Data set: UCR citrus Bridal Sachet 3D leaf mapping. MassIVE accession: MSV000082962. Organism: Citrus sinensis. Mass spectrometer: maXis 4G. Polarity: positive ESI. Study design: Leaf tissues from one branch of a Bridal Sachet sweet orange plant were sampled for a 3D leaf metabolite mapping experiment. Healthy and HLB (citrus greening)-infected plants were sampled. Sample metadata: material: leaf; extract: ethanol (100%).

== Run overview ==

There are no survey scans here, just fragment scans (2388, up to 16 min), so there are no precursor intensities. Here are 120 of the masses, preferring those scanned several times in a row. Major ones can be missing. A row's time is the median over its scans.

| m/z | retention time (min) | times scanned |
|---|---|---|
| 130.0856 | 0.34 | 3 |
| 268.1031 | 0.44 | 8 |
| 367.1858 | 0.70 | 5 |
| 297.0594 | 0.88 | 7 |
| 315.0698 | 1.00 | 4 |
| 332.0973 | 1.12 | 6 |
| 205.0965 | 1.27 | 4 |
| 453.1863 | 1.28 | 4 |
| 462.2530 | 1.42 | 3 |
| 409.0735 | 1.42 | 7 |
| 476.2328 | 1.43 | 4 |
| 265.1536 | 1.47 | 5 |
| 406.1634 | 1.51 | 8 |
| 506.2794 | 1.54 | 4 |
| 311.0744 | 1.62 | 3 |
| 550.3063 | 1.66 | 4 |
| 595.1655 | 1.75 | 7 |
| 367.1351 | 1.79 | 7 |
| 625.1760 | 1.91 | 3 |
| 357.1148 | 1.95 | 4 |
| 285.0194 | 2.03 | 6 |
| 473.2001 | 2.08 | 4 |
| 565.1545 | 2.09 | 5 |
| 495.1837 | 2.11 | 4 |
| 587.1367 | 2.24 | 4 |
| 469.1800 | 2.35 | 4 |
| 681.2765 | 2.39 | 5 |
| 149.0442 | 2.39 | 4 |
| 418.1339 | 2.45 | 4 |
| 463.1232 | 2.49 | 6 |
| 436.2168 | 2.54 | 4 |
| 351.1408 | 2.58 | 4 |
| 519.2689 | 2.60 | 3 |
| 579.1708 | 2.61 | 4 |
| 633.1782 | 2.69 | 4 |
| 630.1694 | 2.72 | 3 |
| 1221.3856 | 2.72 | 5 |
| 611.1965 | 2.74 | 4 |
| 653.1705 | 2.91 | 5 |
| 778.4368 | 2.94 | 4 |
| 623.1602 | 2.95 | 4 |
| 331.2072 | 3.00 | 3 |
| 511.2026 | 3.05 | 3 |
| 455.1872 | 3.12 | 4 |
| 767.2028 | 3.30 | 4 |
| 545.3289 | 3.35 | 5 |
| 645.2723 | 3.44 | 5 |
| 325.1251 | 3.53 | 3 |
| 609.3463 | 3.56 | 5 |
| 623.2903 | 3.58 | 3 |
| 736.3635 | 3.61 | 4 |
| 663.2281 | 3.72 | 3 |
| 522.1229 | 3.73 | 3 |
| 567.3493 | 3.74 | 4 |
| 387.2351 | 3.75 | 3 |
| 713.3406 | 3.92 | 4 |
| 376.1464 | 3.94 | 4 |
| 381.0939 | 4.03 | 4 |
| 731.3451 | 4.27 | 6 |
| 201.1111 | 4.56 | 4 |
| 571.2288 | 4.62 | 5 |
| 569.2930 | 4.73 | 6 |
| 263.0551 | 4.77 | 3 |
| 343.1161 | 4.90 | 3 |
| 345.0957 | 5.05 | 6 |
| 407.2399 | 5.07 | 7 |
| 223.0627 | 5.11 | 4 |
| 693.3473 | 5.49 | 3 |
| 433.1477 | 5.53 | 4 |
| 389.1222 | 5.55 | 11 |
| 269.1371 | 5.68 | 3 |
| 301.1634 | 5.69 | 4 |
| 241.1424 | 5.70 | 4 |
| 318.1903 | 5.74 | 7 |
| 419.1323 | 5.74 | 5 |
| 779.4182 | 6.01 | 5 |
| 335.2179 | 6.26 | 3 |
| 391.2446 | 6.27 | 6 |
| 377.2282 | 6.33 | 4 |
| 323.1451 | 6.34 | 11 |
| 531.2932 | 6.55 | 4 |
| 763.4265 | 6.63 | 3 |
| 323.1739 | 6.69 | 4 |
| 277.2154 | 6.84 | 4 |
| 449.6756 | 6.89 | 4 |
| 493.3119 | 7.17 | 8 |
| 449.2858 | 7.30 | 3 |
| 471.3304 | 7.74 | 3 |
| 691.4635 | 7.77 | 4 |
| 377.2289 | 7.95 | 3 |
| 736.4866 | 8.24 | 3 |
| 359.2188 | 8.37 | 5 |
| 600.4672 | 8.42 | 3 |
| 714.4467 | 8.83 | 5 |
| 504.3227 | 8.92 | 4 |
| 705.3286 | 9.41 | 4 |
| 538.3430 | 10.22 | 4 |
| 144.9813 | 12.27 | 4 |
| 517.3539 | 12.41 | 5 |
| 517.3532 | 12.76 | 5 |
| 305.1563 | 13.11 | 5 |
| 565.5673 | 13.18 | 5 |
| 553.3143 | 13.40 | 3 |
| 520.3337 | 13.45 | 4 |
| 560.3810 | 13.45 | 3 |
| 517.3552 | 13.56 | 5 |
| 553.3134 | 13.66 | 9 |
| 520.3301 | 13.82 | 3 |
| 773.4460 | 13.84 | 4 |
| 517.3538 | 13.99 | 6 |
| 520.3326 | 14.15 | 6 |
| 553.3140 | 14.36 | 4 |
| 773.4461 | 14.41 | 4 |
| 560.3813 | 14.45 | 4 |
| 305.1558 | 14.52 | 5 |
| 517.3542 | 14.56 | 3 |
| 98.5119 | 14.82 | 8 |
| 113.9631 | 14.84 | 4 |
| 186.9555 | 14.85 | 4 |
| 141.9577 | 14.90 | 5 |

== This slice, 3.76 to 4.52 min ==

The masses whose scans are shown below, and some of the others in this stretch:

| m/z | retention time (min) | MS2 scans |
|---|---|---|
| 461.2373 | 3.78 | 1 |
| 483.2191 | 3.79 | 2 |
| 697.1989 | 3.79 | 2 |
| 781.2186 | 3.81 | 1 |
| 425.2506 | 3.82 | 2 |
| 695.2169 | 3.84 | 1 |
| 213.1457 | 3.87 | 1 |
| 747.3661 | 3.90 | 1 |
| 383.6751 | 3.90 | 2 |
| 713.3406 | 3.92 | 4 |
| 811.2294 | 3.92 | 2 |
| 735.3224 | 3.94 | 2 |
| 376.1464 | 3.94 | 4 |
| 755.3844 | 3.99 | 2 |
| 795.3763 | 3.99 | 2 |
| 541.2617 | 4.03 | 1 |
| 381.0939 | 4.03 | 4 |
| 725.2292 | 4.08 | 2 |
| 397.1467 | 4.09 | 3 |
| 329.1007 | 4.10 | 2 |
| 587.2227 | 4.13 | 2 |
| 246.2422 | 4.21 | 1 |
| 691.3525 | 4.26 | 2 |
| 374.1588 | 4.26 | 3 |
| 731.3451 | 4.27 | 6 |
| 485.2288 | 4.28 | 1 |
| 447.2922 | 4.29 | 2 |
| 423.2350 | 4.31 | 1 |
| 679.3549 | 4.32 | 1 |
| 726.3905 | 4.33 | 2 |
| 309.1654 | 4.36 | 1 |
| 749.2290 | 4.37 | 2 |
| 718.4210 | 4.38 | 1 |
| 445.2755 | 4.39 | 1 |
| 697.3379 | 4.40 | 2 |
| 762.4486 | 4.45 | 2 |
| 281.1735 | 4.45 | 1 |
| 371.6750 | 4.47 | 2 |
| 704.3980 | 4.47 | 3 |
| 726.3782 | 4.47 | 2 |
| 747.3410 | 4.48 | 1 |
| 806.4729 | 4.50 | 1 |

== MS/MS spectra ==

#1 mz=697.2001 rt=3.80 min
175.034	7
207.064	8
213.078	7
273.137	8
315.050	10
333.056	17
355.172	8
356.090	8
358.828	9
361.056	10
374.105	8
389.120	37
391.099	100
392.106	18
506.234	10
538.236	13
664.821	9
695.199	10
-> Best ion formula, uncertain: C31H37O18+. A better scan would help confirm this. Confidence 0.87.
Chance of each structure for C31H36O18 [M+H]+: 0.15 COc1cc(-c2oc3c(OC)c(O)c(OC)c(OC)c3c(=O)c2OC2OC(COC(=O)CC(C)(O)CC(=O)O)C(O)C(O)C2O)ccc1O | 0.85 other
Peaks: 207.064 = C11H11O4+ | 315.050 = C16H11O7+ | 355.172 = C18H27O7+ | 361.056 = C17H13O9+ | 389.120 = C20H21O8+ | 391.099 = C19H19O9+

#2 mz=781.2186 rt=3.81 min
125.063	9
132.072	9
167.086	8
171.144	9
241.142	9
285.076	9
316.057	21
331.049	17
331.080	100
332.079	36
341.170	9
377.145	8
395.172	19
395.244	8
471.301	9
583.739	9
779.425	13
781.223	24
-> Best ion formula, uncertain: C35H41O20+. A better scan would help confirm this. Confidence 0.80.
Peaks: 167.086 = C13H11+ | 241.142 = C13H21O4+ | 285.076 = C16H13O5+ | 331.049 = C9H15O13+ | 331.080 = C17H15O7+ | 377.145 = C16H25O10+ | 395.172 = C20H27O8+ | 781.223 = C35H41O20+ precursor

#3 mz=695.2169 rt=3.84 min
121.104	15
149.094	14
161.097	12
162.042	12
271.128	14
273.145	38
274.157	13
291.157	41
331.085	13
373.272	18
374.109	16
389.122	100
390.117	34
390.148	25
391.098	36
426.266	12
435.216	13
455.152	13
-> Best ion formula, uncertain: C32H39O17+. A better scan would help confirm this. Confidence 0.79.
Peaks: 161.097 = C11H13O+ | 273.145 = C17H21O3+ | 291.157 = C17H23O4+ | 331.085 = C10H19O12+ | 389.122 = C20H21O8+ | 391.098 = C19H19O9+ | 435.216 = C27H31O5+ | 455.152 = C21H27O11+

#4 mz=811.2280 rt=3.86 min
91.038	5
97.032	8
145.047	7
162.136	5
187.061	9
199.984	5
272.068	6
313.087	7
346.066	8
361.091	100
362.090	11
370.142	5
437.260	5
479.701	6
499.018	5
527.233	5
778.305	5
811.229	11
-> Best ion formula, uncertain: C36H43O21+. A better scan would help confirm this. Confidence 0.79.
Peaks: 91.038 = C3H7O3+ | 187.061 = C8H11O5+ | 313.087 = C21H13O3+ | 361.091 = C18H17O8+ | 499.018 = C15H15O19+ | 811.229 = C36H43O21+ precursor

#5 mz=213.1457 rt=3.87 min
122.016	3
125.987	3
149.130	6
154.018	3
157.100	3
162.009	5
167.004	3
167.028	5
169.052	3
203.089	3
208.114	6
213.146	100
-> Ion formula C10H22NaO3+; adduct and structure open. This ion alone may not settle the call.

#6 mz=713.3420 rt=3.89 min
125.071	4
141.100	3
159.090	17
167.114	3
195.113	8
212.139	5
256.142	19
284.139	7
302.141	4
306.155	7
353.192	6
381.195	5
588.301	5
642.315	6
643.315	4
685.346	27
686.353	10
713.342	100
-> C37H45N8O7+; most likely C37H44N8O7 as [M+H]+. No structure assigned. Confidence 0.93. Class: Carboxylic acids and derivatives. A better scan would help confirm this.
Chance of each structure for C37H44N8O7 [M+H]+: 0.19 CC1NC(=O)CNC(=O)CNC(=O)C(Cc2ccccc2)NC(=O)C(Cc2c[nH]c3ccccc23)NC(=O)C2CCCN2C(=O)C2CCCN2C1=O (in silico) | 0.81 other
Peaks: 125.071 = C6H9N2O+ | 159.090 = C10H11N2+ | 167.114 = C4H15N4O3+ | 195.113 = C10H15N2O2+ | 212.139 = C10H18N3O2+ | 284.139 = C16H18N3O2+ | 685.346 = C36H45N8O6+ | 713.342 = C37H45N8O7+ precursor

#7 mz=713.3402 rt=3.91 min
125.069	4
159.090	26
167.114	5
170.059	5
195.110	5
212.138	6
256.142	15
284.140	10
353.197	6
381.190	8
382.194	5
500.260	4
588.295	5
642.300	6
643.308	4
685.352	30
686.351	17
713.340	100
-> C37H45N8O7+; most likely C37H44N8O7 as [M+H]+. No structure assigned. Confidence 0.97.
Chance of each structure for C37H44N8O7 [M+H]+: 0.21 CC1NC(=O)CNC(=O)CNC(=O)C(Cc2ccccc2)NC(=O)C(Cc2c[nH]c3ccccc23)NC(=O)C2CCCN2C(=O)C2CCCN2C1=O (in silico) | 0.79 other
Peaks: 125.069 = C6H9N2O+ | 159.090 = C10H11N2+ | 167.114 = C4H15N4O3+ | 170.059 = C11H8NO+ | 212.138 = C10H18N3O2+ | 642.300 = C34H40N7O6+ | 713.340 = C37H45N8O7+ precursor

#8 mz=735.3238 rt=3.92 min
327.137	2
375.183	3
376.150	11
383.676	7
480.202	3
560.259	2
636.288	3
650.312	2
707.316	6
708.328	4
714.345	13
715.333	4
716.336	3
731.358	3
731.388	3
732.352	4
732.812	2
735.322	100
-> Appears at about the same time as scan 6, and together they fit one molecule, C37H44N8O7, as [M+H]+ there and [M+Na]+ here. That would make the ion C37H44N8NaO7+.

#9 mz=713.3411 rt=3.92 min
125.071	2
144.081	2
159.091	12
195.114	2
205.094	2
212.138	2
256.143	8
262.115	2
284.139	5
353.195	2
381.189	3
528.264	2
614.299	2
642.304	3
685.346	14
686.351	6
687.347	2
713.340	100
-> C37H45N8O7+; most likely C37H44N8O7 as [M+H]+. No structure assigned. Confidence 0.93. Class: Carboxylic acids and derivatives. A better scan would help confirm this.
Chance of each structure for C37H44N8O7 [M+H]+: 0.19 CC1NC(=O)CNC(=O)CNC(=O)C(Cc2ccccc2)NC(=O)C(Cc2c[nH]c3ccccc23)NC(=O)C2CCCN2C(=O)C2CCCN2C1=O (in silico) | 0.81 other
Peaks: 125.071 = C6H9N2O+ | 144.081 = C10H10N+ | 159.091 = C10H11N2+ | 195.114 = C15H15+ | 212.138 = C10H18N3O2+ | 256.143 = C15H18N3O+ | 284.139 = C16H18N3O2+ | 614.299 = C34H40N5O6+ | 642.304 = C34H40N7O6+ | 685.346 = C36H45N8O6+ | 713.340 = C37H45N8O7+ precursor

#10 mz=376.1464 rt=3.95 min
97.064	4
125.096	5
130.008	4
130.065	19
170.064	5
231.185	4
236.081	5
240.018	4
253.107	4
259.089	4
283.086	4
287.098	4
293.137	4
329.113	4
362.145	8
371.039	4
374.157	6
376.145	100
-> Fragments with one fitting formula: 130.065 C9H8N+. Possible markers: 130.065 (indole methylene).

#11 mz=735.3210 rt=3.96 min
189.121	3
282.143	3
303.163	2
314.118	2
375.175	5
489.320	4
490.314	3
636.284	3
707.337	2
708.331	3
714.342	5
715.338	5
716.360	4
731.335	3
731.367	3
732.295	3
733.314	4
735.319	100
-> Appears at about the same time as scan 6, and together they fit one molecule, C37H44N8O7, as [M+H]+ there and [M+Na]+ here. So this ion is probably C37H44N8NaO7+.

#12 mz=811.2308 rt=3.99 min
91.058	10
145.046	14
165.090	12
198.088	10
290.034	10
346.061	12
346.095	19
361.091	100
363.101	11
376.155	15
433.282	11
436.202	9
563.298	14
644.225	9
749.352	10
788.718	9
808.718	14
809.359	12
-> Best ion formula, uncertain: C36H43O21+. A better scan would help confirm this. Confidence 0.79.
Peaks: 165.090 = C10H13O2+ | 361.091 = C18H17O8+ | 363.101 = C25H15O3+

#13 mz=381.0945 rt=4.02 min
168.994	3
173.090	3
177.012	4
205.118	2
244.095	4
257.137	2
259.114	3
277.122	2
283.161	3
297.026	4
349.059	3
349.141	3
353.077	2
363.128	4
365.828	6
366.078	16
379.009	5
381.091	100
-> Best ion formula, uncertain: C19H18NaO7+. A better scan would help confirm this.

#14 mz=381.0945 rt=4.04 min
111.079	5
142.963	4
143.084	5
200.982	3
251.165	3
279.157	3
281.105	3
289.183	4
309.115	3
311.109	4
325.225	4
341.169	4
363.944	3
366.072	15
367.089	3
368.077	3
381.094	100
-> Ion formula C19H18NaO7+; adduct and structure open. A better scan would help confirm this.

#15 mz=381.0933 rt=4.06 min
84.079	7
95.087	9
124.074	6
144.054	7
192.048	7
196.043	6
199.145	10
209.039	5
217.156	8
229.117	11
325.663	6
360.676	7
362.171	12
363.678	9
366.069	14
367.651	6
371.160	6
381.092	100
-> Fragments with one fitting formula: 95.087 C7H11+, 84.079 C5H10N+. Possible markers: 84.079 (lysine or pipecolate immonium).

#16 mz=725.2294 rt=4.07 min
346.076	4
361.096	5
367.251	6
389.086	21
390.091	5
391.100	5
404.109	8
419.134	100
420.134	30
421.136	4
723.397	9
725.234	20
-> [M+H]+ of C33H40O18; a weak lead is Natsudaidain 3-(4-O-3-hydroxy-3-methylglutaroylglucoside), COc1ccc(-c2oc3c(OC)c(OC)c(OC)c(OC)c3c(=O)c2OC2OC(CO)C(OC(=O)CC(C)(O)CC(=O)O)C(O)C2O)cc1OC or something close to it. Confidence 0.52.
Chance of each structure for C33H40O18 [M+H]+: 0.43 Natsudaidain 3-(4-O-3-hydroxy-3-methylglutaroylglucoside), COc1ccc(-c2oc3c(OC)c(OC)c(OC)c(OC)c3c(=O)c2OC2OC(CO)C(OC(=O)CC(C)(O)CC(=O)O)C(O)C2O)cc1OC | 0.36 COc1ccc(-c2oc3c(OC)c(OC)c(OC)c(OC)c3c(=O)c2OC2OC(COC(=O)CC(C)(O)CC(=O)O)C(O)C(O)C2O)cc1OC | 0.21 other
Peaks: 361.096 = C11H21O13+ | 389.086 = C19H17O9+ | 391.100 = C19H19O9+ | 419.134 = C21H23O9+ | 725.234 = C33H41O18+ precursor

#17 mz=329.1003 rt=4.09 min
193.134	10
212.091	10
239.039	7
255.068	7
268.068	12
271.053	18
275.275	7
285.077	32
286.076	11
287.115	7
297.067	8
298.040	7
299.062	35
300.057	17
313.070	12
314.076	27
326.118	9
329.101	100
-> Best ion formula, uncertain: C18H17O6+.

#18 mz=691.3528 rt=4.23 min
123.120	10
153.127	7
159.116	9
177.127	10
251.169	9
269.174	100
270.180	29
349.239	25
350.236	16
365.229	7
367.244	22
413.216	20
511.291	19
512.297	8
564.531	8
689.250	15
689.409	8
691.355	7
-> Mass differences fit C6H12O6 to 511.291, C12H20O10 to 367.244.

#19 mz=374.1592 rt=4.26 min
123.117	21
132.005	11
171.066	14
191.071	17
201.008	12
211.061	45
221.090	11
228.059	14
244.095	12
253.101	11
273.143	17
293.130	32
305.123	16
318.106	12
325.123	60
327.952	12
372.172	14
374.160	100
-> Fragments with one fitting formula: 123.117 C9H15+.

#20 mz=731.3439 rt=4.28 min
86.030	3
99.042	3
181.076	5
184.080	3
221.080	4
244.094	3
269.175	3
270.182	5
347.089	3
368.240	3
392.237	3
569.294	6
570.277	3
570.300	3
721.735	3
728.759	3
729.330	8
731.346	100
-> Mass differences fit C6H10O5 to 569.294.

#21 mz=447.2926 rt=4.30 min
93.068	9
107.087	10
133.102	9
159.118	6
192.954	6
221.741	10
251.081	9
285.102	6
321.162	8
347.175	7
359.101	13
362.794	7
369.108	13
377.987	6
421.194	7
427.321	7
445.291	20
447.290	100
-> Best ion formula, uncertain: C21H44NaO8+. This ion alone may not settle the call.

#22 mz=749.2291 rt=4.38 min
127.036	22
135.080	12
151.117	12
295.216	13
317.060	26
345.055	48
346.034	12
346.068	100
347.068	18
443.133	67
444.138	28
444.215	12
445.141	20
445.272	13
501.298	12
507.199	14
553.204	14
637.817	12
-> Best ion formula, uncertain: C33H42NaO18+. A better scan would help confirm this. Confidence 0.82.
Peaks: 127.036 = C4H8NaO3+ | 135.080 = C9H11O+ | 445.141 = C21H26NaO9+

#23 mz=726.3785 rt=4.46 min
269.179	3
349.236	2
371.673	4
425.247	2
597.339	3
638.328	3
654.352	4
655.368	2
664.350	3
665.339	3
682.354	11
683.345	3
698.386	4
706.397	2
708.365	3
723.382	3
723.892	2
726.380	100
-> C34H53N7NaO9+; most likely C34H53N7O9 as [M+Na]+. No structure assigned. A better scan would help confirm this. Confidence 0.72.
Peaks: 655.368 = C33H52N4NaO8+ | 698.386 = C33H53N7NaO8+ | 708.365 = C34H51N7NaO8+ | 726.380 = C34H53N7NaO9+ precursor

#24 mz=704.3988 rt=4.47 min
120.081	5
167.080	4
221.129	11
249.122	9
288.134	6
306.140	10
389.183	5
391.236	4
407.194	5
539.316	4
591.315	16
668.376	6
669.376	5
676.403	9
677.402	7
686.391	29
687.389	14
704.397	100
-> Comes out with scan 23, and together they fit one molecule, C34H53N7O9, as [M+Na]+ there and [M+H]+ here. So this ion is probably C34H54N7O9+.
Peaks: 120.081 = C8H10N+ | 167.080 = C8H11N2O2+ | 221.129 = C12H17N2O2+ | 249.122 = C13H17N2O3+ | 288.134 = C15H18N3O3+ | 306.140 = C10H20N5O6+ | 668.376 = C34H50N7O7+ | 676.403 = C33H54N7O8+ | 686.391 = C34H52N7O8+ | 704.397 = C34H54N7O9+ precursor

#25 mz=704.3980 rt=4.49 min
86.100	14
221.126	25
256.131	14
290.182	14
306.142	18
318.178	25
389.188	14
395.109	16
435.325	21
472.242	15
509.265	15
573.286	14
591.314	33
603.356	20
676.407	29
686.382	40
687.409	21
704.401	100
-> Comes out with scan 23, and together they fit one molecule, C34H53N7O9, as [M+Na]+ there and [M+H]+ here. That would make the ion C34H54N7O9+.
Peaks: 290.182 = C11H24N5O4+ | 395.109 = C17H19N2O9+ | 509.265 = C29H37N2O6+ | 573.286 = C29H41N4O8+ | 676.407 = C33H54N7O8+ | 686.382 = C34H52N7O8+ | 704.401 = C34H54N7O9+ precursor

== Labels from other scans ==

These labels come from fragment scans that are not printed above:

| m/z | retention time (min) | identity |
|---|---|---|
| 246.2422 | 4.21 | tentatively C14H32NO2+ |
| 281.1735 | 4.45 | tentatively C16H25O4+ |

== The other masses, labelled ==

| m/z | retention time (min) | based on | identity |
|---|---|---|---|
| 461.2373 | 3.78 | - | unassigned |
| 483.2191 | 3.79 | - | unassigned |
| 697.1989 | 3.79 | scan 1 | tentatively C31H37O18+ |
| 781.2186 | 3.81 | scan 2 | tentatively C35H41O20+ |
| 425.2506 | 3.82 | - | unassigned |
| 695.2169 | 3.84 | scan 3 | tentatively C32H39O17+ |
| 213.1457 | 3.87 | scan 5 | probably C10H22NaO3+ |
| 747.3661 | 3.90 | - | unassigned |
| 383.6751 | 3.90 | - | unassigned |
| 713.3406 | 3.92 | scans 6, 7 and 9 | probably C37H44N8O7 [M+H]+ |
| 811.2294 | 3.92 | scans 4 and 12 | tentatively C36H43O21+ |
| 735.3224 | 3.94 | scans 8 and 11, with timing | probably [M+Na]+ of the molecule that gives 713.3406 (C37H44N8O7) |
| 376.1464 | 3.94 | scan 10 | unassigned |
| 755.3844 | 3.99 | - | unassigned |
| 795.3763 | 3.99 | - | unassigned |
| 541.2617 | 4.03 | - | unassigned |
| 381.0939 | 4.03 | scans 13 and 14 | tentatively C19H18NaO7+ |
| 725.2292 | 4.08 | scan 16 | tentatively Natsudaidain 3-(4-O-3-hydroxy-3-methylglutaroylglucoside) or an isomer, C33H40O18 [M+H]+ |
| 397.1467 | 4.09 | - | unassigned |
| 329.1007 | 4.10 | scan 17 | tentatively C18H17O6+ |
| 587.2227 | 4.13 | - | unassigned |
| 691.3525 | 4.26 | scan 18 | unassigned |
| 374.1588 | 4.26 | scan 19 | unassigned |
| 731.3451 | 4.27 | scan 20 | unassigned |
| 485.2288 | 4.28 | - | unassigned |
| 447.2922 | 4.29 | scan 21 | tentatively C21H44NaO8+ |
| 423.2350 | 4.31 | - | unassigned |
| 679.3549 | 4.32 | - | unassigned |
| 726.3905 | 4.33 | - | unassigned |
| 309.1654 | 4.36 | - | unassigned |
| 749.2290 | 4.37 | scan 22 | tentatively C33H42NaO18+ |
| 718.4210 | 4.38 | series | probably an ethoxylated polymer, in a series 44.026 Da apart in neutral mass |
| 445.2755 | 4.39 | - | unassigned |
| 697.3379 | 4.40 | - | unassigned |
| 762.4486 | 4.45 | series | probably an ethoxylated polymer, in a series 44.026 Da apart in neutral mass |
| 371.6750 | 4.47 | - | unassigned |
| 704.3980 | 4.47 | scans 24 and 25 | probably C34H53N7O9 [M+H]+ |
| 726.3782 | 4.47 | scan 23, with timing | probably [M+Na]+ of the molecule that gives 704.3980 (C34H53N7O9) |
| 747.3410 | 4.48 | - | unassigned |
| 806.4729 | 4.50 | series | probably an ethoxylated polymer, in a series 44.026 Da apart in neutral mass |

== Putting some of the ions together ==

- At 3.92 min, 2 masses probably come from one molecule, C37H44N8O7: 713.3406 [M+H]+ and 735.3224 [M+Na]+.
- At 4.47 min, 2 masses probably come from one molecule, C34H53N7O9: 704.3980 [M+H]+ and 726.3782 [M+Na]+.